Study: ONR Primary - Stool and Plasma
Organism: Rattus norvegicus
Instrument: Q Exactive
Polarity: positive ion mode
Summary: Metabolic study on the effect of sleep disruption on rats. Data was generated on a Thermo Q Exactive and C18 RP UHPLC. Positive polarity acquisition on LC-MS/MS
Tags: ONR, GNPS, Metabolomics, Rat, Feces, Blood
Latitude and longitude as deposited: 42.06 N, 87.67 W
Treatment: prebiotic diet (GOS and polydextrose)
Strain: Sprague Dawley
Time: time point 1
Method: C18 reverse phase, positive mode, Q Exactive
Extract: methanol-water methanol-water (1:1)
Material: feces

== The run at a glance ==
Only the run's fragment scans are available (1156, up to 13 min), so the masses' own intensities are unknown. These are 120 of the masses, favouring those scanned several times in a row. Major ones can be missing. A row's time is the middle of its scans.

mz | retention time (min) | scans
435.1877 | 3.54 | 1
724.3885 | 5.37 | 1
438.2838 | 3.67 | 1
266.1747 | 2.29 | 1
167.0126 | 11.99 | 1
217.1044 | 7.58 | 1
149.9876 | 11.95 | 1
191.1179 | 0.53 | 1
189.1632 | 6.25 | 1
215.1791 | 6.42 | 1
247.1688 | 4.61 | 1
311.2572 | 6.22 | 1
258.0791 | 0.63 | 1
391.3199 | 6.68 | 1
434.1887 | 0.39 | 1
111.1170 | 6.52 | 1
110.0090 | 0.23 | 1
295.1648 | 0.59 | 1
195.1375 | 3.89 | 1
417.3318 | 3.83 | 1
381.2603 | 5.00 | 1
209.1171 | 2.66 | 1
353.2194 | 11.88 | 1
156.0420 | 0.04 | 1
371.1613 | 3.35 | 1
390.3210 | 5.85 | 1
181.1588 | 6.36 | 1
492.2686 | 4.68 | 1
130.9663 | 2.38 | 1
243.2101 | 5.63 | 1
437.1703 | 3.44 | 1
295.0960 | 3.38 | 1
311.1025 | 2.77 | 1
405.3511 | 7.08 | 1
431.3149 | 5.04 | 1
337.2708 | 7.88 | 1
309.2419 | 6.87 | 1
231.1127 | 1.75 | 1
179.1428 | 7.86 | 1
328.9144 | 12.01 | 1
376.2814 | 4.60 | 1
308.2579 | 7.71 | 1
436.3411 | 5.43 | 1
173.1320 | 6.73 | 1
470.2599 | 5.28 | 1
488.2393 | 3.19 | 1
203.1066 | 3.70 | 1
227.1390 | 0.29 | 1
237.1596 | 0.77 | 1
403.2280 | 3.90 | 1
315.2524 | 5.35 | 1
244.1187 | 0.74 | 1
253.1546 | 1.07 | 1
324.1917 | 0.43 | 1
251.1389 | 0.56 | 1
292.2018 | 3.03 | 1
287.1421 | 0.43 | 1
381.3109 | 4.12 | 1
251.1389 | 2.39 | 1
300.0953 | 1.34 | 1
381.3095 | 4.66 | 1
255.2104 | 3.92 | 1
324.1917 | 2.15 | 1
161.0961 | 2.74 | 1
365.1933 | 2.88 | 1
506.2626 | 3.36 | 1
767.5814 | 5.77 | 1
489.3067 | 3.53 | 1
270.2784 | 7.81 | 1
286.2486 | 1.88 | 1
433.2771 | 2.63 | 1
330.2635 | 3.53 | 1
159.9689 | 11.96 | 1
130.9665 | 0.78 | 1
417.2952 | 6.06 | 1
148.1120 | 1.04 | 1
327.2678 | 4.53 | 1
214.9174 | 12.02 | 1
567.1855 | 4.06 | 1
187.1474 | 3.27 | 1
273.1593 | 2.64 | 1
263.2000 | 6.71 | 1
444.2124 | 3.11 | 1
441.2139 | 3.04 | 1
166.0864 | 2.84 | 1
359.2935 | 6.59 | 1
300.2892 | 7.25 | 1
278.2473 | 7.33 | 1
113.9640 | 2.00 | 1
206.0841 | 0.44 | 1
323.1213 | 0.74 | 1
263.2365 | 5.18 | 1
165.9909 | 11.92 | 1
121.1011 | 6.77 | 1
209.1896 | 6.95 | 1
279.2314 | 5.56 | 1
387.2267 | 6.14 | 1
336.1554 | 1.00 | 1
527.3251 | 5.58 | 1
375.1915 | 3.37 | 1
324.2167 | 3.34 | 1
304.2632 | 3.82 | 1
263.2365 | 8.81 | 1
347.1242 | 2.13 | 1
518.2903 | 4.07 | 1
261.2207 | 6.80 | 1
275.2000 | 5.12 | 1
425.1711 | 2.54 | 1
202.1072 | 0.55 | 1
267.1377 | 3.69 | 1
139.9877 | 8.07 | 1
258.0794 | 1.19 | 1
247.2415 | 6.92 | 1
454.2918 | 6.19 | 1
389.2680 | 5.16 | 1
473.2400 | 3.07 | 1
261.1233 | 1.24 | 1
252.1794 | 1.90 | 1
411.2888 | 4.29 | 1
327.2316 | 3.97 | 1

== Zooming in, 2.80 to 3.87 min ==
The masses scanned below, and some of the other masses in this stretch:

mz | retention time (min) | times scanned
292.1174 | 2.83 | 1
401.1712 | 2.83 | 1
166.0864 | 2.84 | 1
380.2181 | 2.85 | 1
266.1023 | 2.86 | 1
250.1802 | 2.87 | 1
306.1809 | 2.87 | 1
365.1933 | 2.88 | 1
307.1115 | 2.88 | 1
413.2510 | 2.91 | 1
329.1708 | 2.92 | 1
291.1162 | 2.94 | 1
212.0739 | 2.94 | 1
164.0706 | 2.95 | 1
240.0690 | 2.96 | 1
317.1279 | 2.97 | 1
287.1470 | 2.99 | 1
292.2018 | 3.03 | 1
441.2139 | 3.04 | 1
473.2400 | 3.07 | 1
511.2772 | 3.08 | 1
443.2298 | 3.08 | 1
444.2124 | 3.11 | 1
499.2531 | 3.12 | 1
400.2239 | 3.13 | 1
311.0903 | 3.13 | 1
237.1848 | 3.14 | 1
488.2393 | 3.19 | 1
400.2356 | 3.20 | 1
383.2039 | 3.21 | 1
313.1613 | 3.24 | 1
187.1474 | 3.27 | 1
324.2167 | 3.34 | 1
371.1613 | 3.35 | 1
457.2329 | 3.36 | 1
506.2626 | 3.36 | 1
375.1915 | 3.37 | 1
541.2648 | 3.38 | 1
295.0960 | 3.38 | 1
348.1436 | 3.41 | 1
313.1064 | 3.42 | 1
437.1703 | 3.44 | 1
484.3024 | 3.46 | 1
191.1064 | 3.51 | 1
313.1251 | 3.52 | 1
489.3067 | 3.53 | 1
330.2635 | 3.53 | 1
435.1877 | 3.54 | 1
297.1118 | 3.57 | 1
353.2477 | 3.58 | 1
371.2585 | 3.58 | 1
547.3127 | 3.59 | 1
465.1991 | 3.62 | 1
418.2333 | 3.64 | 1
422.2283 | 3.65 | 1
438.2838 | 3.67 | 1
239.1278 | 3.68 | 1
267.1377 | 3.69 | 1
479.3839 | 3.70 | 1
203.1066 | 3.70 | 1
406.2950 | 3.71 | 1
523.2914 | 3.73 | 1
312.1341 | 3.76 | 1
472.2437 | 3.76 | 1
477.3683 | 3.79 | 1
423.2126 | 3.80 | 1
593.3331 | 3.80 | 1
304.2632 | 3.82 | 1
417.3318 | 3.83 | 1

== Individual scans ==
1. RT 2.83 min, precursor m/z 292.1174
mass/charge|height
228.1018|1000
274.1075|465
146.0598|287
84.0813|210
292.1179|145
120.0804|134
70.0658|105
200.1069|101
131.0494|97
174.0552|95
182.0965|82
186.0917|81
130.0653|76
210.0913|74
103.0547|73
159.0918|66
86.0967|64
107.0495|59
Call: Composition C15H18NO5+; not identified further.
Candidates for C15H17NO5 [M+H]+, with the chance of each:
  0.14 O=C(O)CC=CCC(=O)NC(Cc1ccccc1)C(=O)O (in silico)
  0.86 other

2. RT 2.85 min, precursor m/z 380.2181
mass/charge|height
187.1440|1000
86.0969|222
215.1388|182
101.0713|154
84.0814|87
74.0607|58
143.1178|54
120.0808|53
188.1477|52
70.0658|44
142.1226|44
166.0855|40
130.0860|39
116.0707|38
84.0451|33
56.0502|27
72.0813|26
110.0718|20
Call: Likely formula C19H29N3O5 ([M+H]+, ion C19H30N3O5+).
Candidates for C19H29N3O5 [M+H]+, with the chance of each:
  0.44 Thr-Ile-Phe, CCC(C)C(NC(=O)C(N)C(C)O)C(=O)NC(Cc1ccccc1)C(=O)O
  0.07 Thr-Leu-Phe, CC(C)CC(NC(=O)C(N)C(C)O)C(=O)NC(Cc1ccccc1)C(=O)O
  0.49 other

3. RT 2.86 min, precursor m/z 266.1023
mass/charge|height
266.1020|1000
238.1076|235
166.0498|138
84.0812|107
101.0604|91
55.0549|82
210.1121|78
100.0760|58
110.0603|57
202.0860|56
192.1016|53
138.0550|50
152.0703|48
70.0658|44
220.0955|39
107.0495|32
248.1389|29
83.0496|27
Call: Composition C13H16NO5+; not identified further.

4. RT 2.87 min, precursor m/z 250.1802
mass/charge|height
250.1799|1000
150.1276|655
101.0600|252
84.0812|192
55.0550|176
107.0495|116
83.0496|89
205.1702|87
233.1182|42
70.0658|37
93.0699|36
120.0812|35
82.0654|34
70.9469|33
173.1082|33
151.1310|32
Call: Composition C15H24NO2+; not identified further.

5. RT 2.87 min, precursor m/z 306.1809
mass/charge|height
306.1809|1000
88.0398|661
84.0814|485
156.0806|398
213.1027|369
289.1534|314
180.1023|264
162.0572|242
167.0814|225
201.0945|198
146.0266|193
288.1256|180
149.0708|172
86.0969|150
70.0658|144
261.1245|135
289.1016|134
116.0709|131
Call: Likely formula C16H20N2O3 ([M+NH4]+, ion C16H24N3O3+).

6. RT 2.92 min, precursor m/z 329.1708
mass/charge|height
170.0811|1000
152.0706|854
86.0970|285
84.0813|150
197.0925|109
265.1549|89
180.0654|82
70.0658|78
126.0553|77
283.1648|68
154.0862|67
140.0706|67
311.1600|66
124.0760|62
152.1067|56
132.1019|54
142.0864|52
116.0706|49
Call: Likely formula C15H24N2O6 ([M+H]+, ion C15H25N2O6+). Likely class: Carboxylic acids and derivatives.

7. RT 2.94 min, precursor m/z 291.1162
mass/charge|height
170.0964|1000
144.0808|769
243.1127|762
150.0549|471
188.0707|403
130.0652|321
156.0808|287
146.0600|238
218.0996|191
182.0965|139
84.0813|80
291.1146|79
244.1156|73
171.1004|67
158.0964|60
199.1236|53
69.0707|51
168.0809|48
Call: Likely formula C15H18N2O2S ([M+H]+, ion C15H19N2O2S+).
Candidates for C15H18N2O2S [M+H]+, with the chance of each:
  0.19 CSCCC1NC(C(=O)O)Cc2c1[nH]c1ccccc21 (in silico)
  0.81 other

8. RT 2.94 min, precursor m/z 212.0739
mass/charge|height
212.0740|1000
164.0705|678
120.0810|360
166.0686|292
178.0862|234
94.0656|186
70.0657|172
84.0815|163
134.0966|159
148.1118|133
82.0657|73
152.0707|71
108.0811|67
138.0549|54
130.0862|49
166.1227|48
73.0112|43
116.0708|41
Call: Tentative composition C10H14NO2S+.

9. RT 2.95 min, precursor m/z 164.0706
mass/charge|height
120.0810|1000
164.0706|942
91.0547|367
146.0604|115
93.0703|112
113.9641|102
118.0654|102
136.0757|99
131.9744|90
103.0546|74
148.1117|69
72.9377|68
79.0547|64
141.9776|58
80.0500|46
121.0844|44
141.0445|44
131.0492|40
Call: Composition C9H10NO2+; not identified further.

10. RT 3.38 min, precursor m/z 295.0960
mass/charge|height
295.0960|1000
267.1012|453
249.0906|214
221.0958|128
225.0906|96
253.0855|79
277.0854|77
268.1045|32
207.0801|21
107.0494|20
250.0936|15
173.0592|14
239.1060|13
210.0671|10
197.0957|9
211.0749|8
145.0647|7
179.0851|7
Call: Composition C18H15O4+; not identified further.

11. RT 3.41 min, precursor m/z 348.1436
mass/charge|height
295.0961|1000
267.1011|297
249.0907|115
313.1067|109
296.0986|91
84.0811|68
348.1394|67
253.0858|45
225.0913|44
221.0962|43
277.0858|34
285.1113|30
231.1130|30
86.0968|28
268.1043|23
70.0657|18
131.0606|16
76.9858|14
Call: Composition C18H22NO6+; not identified further.

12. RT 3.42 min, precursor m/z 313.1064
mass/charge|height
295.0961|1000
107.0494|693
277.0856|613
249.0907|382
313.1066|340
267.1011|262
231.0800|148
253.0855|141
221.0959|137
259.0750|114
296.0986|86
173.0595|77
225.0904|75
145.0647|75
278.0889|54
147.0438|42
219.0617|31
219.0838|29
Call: Likely formula C18H16O5 ([M+H]+, ion C18H17O5+).

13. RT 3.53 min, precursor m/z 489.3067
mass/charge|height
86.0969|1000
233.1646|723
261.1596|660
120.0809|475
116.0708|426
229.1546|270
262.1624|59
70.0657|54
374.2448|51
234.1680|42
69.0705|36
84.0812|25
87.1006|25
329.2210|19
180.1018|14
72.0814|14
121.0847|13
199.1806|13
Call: Likely formula C26H40N4O5 ([M+H]+, ion C26H41N4O5+).
Candidates for C26H40N4O5 [M+H]+, with the chance of each:
  0.09 CCC(C)C(N)C(=O)NC(Cc1ccccc1)C(=O)NC(C(=O)N1CCCC1C(=O)O)C(C)CC (in silico)
  0.03 CCC(C)C(N)C(=O)NC(Cc1ccccc1)C(=O)NC(CC(C)C)C(=O)N1CCCC1C(=O)O (in silico)
  0.03 CCC(C)C(NC(=O)C(Cc1ccccc1)NC(=O)C(N)CC(C)C)C(=O)N1CCCC1C(=O)O (in silico)
  0.85 other

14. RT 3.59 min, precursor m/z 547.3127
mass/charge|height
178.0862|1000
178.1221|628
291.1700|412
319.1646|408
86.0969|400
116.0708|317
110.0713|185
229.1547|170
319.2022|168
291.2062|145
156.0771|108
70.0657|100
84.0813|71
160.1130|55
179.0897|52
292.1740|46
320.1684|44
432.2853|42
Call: Likely formula C28H42N4O7 ([M+H]+, ion C28H43N4O7+).

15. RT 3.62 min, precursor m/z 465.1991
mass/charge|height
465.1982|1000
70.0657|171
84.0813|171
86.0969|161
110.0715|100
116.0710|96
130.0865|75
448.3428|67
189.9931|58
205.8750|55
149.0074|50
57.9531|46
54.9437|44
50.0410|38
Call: Likely formula C24H30N2O6 ([M+Na]+, ion C24H30N2NaO6+). Another ion of the same compound would help confirm this.

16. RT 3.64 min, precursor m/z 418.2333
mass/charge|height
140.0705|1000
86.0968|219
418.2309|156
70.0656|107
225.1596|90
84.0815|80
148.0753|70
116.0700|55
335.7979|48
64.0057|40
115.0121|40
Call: Likely formula C22H31N3O5 ([M+H]+, ion C22H32N3O5+).
Candidates for C22H31N3O5 [M+H]+, with the chance of each:
  0.10 CCC(C)C(NC(=O)C1CCCN1C(C)=O)C(=O)NC(Cc1ccccc1)C(=O)O (in silico)
  0.04 CC(=O)N1CCCC1C(=O)NC(CC(C)C)C(=O)NC(Cc1ccccc1)C(=O)O (in silico)
  0.03 CC(=O)N1CCCC1C(=O)NC(Cc1ccccc1)C(=O)NC(CC(C)C)C(=O)O
  0.83 other

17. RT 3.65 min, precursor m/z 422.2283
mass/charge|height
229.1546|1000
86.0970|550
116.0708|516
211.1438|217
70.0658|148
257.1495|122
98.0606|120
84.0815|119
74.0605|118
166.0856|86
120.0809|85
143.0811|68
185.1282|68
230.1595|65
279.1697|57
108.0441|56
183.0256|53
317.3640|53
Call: Likely formula C21H31N3O6 ([M+H]+, ion C21H32N3O6+).

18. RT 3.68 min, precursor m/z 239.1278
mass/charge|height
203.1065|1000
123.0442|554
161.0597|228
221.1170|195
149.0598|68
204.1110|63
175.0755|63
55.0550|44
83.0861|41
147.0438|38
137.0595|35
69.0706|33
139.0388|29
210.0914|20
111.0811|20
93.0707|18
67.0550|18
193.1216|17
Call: Likely formula C13H18O4 ([M+H]+, ion C13H19O4+).
Candidates for C13H18O4 [M+H]+, with the chance of each:
  0.19 7-(3,5-dihydroxyphenyl)heptanoic acid, O=C(O)CCCCCCc1cc(O)cc(O)c1 (in silico)
  0.81 other

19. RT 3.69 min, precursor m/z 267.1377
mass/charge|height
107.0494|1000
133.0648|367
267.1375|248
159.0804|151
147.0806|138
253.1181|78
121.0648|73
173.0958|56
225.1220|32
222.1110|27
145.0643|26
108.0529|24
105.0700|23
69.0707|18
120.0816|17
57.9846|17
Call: Composition C18H19O2+; not identified further.

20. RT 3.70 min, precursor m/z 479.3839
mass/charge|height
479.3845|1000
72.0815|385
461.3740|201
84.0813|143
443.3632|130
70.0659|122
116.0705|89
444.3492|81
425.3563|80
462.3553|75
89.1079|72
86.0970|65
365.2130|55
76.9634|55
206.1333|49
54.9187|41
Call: Likely formula C28H50N2O4 ([M+H]+, ion C28H51N2O4+). Likely class: Steroids and steroid derivatives.
Candidates for C28H50N2O4 [M+H]+, with the chance of each:
  0.17 CC(CCC(=O)NCCCCN)C1CCC2C3C(O)C(O)C4CC(O)CCC4(C)C3CCC12C (in silico)
  0.04 Putrescine-CA, CC(CCC(=O)NCCCCN)C1CCC2C3C(O)CC4CC(O)CCC4(C)C3CC(O)C12C
  0.79 other

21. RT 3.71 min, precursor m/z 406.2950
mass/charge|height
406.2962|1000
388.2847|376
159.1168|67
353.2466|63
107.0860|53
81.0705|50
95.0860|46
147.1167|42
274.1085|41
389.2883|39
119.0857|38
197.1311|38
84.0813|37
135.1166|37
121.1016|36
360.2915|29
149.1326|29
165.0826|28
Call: Composition C24H40NO4+; not identified further.

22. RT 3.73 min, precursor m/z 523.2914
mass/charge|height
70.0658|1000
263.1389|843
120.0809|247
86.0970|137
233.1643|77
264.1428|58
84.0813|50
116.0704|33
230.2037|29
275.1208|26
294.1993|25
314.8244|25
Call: Composition C29H39N4O5+; not identified further.

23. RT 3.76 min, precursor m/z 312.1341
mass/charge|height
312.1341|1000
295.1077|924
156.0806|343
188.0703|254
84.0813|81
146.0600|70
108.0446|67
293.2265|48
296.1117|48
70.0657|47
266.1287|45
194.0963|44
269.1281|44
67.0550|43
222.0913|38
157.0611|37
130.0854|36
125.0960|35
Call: Likely formula C17H17N3O3 ([M+H]+, ion C17H18N3O3+).

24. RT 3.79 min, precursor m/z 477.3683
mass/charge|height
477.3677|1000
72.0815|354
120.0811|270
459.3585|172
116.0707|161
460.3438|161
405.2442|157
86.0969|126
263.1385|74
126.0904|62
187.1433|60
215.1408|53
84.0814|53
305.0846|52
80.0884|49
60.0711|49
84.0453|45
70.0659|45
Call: Composition C28H49N2O4+; not identified further. Likely class: Steroids and steroid derivatives.
Candidates for C28H48N2O4 [M+H]+, with the chance of each:
  0.09 CC(CCC(=O)NCCCCN)C1CCC2C3C(O)CC4CC(O)CCC4(C)C3CC(=O)C12C (in silico)
  0.03 CC(CCC(=O)NCCCCN)C1CCC2C3C(=O)C(O)C4CC(O)CCC4(C)C3CCC12C (in silico)
  0.88 other

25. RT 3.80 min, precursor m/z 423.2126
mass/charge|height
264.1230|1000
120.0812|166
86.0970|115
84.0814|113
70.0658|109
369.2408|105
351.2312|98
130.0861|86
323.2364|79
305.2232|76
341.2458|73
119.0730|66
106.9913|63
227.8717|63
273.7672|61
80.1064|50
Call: Likely formula C21H30N2O7 ([M+H]+, ion C21H31N2O7+). Likely class: Carboxylic acids and derivatives.
Candidates for C21H30N2O7 [M+H]+, with the chance of each:
  0.10 CC(C)CC(NC(=O)C(Cc1ccccc1)NC(CCCC(=O)O)C(=O)O)C(=O)O (in silico)
  0.04 CCC(C)C(NC(=O)C(Cc1ccccc1)NC(CCCC(=O)O)C(=O)O)C(=O)O (in silico)
  0.86 other

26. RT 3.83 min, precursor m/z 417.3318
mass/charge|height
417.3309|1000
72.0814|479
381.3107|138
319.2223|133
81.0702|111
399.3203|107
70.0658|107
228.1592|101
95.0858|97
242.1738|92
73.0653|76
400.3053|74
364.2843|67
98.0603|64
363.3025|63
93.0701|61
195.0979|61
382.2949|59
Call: Composition C22H45N2O5+; not identified further.

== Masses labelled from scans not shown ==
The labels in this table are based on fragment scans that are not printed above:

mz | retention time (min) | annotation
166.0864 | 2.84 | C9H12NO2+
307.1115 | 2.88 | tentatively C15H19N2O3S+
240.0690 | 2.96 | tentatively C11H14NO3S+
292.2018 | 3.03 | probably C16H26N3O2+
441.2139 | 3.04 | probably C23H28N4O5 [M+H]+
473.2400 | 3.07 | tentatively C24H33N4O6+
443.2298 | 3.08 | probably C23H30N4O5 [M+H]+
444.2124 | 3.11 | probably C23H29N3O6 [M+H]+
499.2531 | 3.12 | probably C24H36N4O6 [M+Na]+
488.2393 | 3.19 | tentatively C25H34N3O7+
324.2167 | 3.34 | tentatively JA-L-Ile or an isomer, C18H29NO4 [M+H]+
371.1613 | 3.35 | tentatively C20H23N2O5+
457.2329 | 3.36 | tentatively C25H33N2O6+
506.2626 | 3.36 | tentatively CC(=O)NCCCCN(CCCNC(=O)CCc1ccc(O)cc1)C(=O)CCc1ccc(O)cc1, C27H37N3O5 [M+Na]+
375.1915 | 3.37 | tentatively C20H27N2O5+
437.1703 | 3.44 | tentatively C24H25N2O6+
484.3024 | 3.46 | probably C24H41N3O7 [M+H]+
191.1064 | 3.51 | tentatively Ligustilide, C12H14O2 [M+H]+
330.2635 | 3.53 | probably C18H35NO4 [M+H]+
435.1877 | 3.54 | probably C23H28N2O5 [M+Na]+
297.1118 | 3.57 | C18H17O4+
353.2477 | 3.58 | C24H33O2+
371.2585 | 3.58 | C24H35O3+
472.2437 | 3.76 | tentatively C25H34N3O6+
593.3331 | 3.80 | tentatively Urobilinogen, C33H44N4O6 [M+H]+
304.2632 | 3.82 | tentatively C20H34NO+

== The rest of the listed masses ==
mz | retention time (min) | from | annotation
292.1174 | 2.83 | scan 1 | C15H18NO5+
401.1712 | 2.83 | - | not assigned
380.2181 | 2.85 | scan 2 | probably C19H29N3O5 [M+H]+
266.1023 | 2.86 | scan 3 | C13H16NO5+
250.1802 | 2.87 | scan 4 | C15H24NO2+
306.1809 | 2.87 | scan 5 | probably C16H20N2O3 [M+NH4]+
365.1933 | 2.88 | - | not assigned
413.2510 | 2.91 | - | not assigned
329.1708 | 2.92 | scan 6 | probably C15H24N2O6 [M+H]+
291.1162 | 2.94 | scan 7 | probably C15H18N2O2S [M+H]+
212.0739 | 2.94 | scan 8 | tentatively C10H14NO2S+
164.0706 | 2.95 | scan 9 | C9H10NO2+
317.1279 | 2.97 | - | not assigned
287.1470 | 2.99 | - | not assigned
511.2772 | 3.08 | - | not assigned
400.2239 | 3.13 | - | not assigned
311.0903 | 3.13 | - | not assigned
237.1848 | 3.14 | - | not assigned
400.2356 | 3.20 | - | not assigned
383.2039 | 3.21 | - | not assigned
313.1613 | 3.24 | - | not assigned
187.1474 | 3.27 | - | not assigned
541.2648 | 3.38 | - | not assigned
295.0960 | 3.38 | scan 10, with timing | probably [M+H-H2O]+ of the molecule that gives 313.1064 (C18H16O5)
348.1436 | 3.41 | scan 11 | C18H22NO6+
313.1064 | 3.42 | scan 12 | probably C18H16O5 [M+H]+
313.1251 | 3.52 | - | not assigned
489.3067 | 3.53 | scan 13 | probably C26H40N4O5 [M+H]+
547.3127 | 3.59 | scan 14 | probably C28H42N4O7 [M+H]+
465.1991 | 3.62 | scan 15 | probably C24H30N2O6 [M+Na]+
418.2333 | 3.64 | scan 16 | probably C22H31N3O5 [M+H]+
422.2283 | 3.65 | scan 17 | probably C21H31N3O6 [M+H]+
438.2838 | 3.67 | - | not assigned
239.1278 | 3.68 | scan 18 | probably C13H18O4 [M+H]+
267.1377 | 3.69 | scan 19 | C18H19O2+
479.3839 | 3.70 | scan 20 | probably C28H50N2O4 [M+H]+
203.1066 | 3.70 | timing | probably [M+H-2H2O]+ of the molecule that gives 239.1278 (C13H18O4)
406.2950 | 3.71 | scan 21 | C24H40NO4+
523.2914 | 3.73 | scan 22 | C29H39N4O5+
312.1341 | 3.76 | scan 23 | probably C17H17N3O3 [M+H]+
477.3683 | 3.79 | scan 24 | C28H49N2O4+
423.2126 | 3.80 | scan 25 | probably C21H30N2O7 [M+H]+
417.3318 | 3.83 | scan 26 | C22H45N2O5+

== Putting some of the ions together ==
- At 3.42 min, 2 masses probably come from one molecule, C18H16O5: 313.1064 [M+H]+ and 295.0960 [M+H-H2O]+.
- At 3.68 min, 2 masses probably come from one molecule, C13H18O4: 239.1278 [M+H]+ and 203.1066 [M+H-2H2O]+.